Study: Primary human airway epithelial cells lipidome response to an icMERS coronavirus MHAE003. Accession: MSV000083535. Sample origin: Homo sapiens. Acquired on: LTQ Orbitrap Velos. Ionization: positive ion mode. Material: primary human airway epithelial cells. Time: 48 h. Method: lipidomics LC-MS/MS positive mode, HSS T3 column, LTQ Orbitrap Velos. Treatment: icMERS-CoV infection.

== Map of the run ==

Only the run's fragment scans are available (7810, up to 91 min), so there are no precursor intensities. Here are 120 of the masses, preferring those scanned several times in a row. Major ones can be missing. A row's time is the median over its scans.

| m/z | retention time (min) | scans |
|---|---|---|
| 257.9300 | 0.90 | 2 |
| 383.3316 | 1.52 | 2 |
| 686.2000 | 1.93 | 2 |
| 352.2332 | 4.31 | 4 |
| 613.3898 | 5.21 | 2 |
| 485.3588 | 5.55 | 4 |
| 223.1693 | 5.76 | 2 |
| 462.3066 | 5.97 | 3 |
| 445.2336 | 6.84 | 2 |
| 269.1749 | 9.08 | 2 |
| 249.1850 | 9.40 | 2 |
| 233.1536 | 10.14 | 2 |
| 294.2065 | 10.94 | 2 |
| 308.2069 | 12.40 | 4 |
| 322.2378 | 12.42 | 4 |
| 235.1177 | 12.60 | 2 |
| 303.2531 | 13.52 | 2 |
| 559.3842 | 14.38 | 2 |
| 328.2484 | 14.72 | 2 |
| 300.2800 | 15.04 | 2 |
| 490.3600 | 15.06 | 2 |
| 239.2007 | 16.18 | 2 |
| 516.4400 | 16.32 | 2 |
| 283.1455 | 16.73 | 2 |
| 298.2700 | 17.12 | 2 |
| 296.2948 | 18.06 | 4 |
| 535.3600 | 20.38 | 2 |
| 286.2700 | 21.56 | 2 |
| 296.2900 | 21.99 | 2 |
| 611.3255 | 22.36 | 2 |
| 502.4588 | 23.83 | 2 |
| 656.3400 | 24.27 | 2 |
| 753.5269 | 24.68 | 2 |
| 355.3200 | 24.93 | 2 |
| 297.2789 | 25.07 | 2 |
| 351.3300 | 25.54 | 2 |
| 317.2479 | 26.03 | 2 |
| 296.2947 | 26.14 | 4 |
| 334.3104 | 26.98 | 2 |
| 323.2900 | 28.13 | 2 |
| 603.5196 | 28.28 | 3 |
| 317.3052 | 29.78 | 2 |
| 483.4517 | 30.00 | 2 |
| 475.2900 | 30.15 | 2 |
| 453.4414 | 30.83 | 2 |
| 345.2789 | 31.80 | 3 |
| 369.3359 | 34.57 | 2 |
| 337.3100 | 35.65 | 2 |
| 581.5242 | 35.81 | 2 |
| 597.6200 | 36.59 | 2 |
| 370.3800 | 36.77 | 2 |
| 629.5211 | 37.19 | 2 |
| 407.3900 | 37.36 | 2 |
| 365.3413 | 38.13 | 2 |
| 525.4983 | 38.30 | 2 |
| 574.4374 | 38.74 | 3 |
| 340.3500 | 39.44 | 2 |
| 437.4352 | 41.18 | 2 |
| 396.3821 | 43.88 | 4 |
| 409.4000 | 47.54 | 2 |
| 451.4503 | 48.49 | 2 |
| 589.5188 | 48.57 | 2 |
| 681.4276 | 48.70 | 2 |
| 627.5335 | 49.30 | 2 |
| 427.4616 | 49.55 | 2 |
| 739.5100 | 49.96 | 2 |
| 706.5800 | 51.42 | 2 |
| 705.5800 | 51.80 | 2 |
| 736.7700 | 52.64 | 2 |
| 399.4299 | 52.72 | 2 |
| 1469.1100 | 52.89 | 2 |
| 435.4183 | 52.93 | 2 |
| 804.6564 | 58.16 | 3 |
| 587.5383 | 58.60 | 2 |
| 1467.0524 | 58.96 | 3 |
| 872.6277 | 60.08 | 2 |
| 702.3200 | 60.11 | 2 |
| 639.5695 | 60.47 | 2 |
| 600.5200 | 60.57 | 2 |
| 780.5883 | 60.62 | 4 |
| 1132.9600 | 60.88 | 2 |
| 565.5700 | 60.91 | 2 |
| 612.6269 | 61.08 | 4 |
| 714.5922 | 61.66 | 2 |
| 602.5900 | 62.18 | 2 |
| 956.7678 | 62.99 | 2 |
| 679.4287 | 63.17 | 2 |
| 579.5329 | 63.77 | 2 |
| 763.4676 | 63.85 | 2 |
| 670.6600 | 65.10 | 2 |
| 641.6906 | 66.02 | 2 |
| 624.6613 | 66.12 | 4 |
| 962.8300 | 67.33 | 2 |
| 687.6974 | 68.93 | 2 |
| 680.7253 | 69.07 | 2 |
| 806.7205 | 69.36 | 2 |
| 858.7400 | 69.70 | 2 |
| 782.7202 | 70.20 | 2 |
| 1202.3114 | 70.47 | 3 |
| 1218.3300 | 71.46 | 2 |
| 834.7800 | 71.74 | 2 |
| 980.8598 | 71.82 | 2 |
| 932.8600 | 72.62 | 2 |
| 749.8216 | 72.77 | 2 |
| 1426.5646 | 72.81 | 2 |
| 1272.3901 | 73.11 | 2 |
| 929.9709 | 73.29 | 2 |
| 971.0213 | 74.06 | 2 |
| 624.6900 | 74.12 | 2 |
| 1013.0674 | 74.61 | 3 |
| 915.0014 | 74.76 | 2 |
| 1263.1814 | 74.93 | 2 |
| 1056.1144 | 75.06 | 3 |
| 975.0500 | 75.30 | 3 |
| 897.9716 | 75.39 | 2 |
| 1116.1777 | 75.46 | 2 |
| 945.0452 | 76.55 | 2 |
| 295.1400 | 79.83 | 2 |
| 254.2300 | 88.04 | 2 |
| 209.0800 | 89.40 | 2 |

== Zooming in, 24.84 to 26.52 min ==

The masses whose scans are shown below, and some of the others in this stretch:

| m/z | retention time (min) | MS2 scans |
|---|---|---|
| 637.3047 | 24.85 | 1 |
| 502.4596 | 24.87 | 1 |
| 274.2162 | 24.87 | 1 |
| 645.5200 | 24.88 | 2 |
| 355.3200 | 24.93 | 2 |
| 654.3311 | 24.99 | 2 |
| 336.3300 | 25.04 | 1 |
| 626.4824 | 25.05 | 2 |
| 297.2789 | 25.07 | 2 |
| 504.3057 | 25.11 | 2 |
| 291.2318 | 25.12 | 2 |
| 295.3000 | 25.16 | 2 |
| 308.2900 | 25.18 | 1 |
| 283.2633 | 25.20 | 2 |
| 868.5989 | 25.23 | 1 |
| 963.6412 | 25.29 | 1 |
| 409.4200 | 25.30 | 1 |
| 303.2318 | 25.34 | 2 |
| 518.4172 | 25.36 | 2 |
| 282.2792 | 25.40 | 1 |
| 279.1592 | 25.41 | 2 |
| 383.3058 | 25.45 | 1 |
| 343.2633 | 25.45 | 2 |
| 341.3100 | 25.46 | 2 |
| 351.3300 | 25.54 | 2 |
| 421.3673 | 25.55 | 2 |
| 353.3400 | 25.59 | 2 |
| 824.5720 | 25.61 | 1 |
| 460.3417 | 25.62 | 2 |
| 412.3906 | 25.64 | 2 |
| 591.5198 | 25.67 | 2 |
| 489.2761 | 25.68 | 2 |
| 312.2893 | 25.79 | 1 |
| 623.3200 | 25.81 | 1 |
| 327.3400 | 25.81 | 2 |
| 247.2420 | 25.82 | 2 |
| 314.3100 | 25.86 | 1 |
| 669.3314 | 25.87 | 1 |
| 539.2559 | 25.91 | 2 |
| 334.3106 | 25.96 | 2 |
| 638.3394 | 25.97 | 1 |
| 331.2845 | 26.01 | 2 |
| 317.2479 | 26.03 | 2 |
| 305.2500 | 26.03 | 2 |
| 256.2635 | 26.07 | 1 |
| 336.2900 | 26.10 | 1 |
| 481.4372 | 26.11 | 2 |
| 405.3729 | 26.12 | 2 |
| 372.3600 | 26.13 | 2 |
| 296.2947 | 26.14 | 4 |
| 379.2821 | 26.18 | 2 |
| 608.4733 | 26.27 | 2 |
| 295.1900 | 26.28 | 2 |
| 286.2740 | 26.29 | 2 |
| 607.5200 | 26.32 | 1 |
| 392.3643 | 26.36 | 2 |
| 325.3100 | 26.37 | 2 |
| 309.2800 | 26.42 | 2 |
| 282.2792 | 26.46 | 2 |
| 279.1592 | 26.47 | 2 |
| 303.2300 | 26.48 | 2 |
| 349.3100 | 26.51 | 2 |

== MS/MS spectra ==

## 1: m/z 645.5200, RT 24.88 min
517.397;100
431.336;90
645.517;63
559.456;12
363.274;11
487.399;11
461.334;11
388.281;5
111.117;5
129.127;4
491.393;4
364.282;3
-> Reads as inorganic or metal-containing ion. This scan alone may not settle the call. Confidence 0.78.

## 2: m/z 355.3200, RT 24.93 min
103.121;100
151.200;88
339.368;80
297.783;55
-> Ion formula probably C22H43O3+. This scan alone may not settle the call.

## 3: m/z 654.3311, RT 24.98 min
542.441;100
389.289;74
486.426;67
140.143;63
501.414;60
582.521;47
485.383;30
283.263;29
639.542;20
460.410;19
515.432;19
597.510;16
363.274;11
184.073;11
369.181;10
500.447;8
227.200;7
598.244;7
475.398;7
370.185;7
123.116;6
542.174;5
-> By mass alone: 140.143 C9H18N+, 123.116 C9H15+.

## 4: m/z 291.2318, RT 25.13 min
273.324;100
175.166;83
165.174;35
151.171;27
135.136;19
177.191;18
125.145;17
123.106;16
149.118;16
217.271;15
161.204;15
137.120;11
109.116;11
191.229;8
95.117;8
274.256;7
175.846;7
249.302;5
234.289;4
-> The ion is C19H31O2+. This scan alone may not settle the call. Some main peaks are unassigned, so the spectrum may be mixed.

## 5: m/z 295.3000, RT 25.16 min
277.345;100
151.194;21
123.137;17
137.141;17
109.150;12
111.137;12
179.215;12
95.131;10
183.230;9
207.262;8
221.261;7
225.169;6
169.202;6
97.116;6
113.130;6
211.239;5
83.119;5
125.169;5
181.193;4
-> Ion formula probably C20H39O+. This scan alone may not settle the call. Some main peaks are unassigned, so the spectrum may be mixed.

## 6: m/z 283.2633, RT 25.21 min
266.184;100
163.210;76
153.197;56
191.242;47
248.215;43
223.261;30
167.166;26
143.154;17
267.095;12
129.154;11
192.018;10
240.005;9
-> The ion is C18H35O2+. This scan alone may not settle the call. Some main peaks are unassigned, so the spectrum may be mixed.

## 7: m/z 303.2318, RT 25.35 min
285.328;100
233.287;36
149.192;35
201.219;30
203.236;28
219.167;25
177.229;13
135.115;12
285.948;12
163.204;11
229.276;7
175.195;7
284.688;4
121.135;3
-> The ion is C20H31O2+. This scan alone may not settle the call. Some main peaks are unassigned, so the spectrum may be mixed.

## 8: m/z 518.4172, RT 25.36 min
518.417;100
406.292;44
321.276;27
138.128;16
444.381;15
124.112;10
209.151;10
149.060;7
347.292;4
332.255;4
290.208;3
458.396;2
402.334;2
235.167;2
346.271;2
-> By mass alone: 138.128 C9H16N+, 124.112 C8H14N+. Formula candidates: C27H56N3O6+ 0.10.

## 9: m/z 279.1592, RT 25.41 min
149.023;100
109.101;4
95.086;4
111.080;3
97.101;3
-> [M+H]+ of C16H22O4; a weak lead is Dibutyl phthalate, CCCCOC(=O)c1ccccc1C(=O)OCCCC or something close to it. Confidence 0.50.

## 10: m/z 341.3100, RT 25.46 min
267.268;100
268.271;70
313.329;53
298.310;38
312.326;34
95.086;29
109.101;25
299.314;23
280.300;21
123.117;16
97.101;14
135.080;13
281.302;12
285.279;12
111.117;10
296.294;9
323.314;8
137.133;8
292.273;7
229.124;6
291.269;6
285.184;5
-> By mass alone: 123.117 C9H15+, 111.117 C8H15+, 109.101 C8H13+, 97.101 C7H13+, 95.086 C7H11+.

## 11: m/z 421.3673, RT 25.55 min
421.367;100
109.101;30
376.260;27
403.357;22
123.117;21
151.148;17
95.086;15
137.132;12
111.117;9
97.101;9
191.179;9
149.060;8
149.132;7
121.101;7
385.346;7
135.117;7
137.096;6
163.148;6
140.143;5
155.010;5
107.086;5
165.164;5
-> The ion is C27H49O3+. Confidence 0.95.

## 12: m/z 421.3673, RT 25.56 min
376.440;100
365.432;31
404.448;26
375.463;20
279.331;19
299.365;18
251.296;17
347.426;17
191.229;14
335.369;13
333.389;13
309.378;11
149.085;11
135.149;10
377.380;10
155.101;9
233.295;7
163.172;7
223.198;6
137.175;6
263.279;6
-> Precursor loses CO2 to 377.380, C3H2O3 to 335.369. The ion is C27H49O3+. This scan alone may not settle the call. Some main peaks are unassigned, so the spectrum may be mixed.

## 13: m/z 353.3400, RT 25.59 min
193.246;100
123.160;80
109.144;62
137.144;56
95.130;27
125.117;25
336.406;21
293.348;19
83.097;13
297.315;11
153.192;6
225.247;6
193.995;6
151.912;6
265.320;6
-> The ion is C23H45O2+. This scan alone may not settle the call. Some main peaks are unassigned, so the spectrum may be mixed.

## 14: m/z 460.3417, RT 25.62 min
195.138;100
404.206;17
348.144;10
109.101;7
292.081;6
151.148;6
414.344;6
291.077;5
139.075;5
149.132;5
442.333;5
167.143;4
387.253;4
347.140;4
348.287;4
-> Ion formula probably C28H46NO4+. Confidence 0.69.

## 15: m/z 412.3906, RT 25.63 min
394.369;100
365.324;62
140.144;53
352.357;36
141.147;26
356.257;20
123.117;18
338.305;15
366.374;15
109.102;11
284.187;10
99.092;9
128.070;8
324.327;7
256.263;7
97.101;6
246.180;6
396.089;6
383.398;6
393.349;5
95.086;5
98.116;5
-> By mass alone: 140.144 C9H18N+, 123.117 C9H15+, 109.102 C8H13+, 99.092 C5H11N2+, 97.101 C7H13+.

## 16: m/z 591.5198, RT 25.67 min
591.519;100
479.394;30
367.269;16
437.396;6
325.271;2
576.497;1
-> Reads as inorganic or metal-containing ion. This scan alone may not settle the call. Confidence 0.78.

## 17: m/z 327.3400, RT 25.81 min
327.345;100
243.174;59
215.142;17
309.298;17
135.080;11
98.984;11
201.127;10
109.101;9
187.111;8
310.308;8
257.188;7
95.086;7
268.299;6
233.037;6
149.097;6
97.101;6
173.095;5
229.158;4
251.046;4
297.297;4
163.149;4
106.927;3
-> By mass alone: 109.101 C8H13+, 97.101 C7H13+, 95.086 C7H11+.

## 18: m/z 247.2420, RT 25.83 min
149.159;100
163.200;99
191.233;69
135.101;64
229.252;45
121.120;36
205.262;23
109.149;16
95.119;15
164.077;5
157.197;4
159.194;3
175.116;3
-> The ion is C18H31+. This scan alone may not settle the call. Some main peaks are unassigned, so the spectrum may be mixed.

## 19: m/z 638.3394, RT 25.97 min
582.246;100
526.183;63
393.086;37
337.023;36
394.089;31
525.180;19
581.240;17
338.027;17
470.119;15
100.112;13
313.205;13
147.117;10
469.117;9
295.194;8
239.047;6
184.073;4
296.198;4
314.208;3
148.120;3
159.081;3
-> By mass alone: 147.117 C11H15+, 100.112 C6H14N+.

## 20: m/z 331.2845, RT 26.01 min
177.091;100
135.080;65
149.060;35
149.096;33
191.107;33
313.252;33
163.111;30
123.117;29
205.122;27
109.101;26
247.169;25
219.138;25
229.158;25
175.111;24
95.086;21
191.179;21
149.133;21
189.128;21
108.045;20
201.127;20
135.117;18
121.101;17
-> Ion C19H39O4+, likely [M+H]+ of C19H38O4; structure open.

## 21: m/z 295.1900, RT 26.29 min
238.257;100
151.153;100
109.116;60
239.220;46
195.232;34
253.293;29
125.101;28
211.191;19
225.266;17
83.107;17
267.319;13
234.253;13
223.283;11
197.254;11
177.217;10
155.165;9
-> Ion formula probably C17H27O4+. This scan alone may not settle the call.

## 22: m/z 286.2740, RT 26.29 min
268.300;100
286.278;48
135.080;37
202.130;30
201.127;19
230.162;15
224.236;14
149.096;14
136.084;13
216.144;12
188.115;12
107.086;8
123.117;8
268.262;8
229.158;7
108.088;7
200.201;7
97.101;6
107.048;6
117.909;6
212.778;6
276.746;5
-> The ion is C17H36NO2+. This scan alone may not settle the call.

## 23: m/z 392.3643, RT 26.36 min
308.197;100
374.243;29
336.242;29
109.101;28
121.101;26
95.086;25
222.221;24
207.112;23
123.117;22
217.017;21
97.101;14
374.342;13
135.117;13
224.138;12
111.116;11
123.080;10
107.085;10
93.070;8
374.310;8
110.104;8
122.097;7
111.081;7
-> Ion formula probably C24H46N3O+. This scan alone may not settle the call.

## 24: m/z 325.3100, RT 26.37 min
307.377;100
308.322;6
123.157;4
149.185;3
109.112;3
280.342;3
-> The ion is C21H41O2+. This scan alone may not settle the call. Some main peaks are unassigned, so the spectrum may be mixed.

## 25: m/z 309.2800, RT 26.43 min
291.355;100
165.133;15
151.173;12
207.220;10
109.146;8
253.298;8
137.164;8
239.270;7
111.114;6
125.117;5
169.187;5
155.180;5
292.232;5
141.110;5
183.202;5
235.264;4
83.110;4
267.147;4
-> The ion is C20H37O2+. This scan alone may not settle the call. Some main peaks are unassigned, so the spectrum may be mixed.

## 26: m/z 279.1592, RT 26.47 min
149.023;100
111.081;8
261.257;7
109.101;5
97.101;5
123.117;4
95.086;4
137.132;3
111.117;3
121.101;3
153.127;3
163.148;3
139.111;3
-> Assigned product ions: 149.023 C8H5O3+, 111.081 C7H11O+, 109.101 C8H13+, 97.101 C7H13+. Ion C16H23O4+, likely [M+H]+ of C16H22O4; structure open. Confidence 1.00. Class: Benzene and substituted derivatives.
Possible structures for C16H22O4 [M+H]+ (probability):
  0.17 Diisobutyl phthalate, CC(C)COC(=O)c1ccccc1C(=O)OCC(C)C
  0.13 Dibutyl phthalate, CCCCOC(=O)c1ccccc1C(=O)OCCCC
  0.11 Octyl hydrogen phthalate, CCCCCCCCOC(=O)c1ccccc1C(=O)O
  0.09 MEHP, CCCCC(CC)COC(=O)c1ccccc1C(=O)O
  0.50 not listed

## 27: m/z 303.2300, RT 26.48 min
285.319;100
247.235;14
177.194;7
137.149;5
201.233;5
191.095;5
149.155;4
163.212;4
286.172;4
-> The ion is C20H31O2+. This scan alone may not settle the call. Some main peaks are unassigned, so the spectrum may be mixed.

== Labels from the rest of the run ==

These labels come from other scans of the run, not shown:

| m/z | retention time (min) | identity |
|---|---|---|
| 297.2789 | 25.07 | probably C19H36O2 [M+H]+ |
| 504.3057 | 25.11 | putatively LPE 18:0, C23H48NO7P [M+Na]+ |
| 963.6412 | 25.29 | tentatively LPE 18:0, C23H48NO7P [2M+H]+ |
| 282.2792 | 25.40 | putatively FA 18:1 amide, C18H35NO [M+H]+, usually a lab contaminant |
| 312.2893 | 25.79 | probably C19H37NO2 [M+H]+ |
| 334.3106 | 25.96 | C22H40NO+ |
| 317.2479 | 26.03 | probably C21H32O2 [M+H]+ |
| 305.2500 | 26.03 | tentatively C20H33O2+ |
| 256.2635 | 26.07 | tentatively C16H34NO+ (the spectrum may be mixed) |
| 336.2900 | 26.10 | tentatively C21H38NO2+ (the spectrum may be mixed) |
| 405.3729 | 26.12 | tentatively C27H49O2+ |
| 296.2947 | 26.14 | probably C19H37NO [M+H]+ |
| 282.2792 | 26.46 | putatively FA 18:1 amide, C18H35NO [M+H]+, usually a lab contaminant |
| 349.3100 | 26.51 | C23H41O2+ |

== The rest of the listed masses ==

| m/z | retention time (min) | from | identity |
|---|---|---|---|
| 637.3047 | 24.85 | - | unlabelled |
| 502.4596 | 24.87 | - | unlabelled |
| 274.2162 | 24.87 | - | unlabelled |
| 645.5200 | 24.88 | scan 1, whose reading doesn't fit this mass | unlabelled |
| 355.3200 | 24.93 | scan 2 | tentatively C22H43O3+ |
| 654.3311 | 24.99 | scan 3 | unlabelled |
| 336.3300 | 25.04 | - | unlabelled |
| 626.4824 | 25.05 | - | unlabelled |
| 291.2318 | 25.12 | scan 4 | probably C19H31O2+ (the spectrum may be mixed) |
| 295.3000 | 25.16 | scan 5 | tentatively C20H39O+ (the spectrum may be mixed) |
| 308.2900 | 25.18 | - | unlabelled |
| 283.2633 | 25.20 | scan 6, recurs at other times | probably C18H35O2+ (the spectrum may be mixed) (perhaps background, or a peak's tail) |
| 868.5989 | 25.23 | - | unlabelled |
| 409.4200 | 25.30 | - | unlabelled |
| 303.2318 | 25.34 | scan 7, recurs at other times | probably C20H31O2+ (the spectrum may be mixed) (perhaps background, or a peak's tail) |
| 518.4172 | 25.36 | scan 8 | unlabelled |
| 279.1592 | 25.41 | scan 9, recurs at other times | tentatively Dibutyl phthalate or an isomer, C16H22O4 [M+H]+, usually a lab contaminant (perhaps background, or a peak's tail) |
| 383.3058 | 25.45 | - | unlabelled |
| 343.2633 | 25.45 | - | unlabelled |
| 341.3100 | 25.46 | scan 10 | unlabelled |
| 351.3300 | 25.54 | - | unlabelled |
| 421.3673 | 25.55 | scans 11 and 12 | C27H49O3+ |
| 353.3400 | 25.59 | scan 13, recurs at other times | probably C23H45O2+ (the spectrum may be mixed) (perhaps background, or a peak's tail) |
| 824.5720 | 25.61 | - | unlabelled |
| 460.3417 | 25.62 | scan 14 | tentatively C28H46NO4+ |
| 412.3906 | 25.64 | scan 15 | unlabelled |
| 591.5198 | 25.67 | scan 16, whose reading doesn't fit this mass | unlabelled |
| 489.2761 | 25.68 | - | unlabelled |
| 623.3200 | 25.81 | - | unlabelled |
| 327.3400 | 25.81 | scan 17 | unlabelled |
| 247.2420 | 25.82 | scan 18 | probably C18H31+ (the spectrum may be mixed) |
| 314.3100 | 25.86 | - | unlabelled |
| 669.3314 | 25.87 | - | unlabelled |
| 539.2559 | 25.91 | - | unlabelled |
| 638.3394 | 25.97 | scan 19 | unlabelled |
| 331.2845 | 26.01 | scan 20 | probably C19H38O4 [M+H]+ |
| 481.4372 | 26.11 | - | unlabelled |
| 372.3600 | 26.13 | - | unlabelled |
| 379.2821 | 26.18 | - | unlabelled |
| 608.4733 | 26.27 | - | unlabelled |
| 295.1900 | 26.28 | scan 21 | tentatively C17H27O4+ |
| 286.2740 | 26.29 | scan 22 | probably C17H36NO2+ |
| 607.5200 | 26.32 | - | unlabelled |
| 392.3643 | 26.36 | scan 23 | tentatively C24H46N3O+ |
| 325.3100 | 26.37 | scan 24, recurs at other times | probably C21H41O2+ (the spectrum may be mixed) (perhaps background, or a peak's tail) |
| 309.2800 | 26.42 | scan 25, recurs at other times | probably C20H37O2+ (the spectrum may be mixed) (perhaps background, or a peak's tail) |
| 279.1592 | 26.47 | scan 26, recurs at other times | probably C16H22O4 [M+H]+ (perhaps background, or a peak's tail) |
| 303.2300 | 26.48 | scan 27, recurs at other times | probably C20H31O2+ (the spectrum may be mixed) (perhaps background, or a peak's tail) |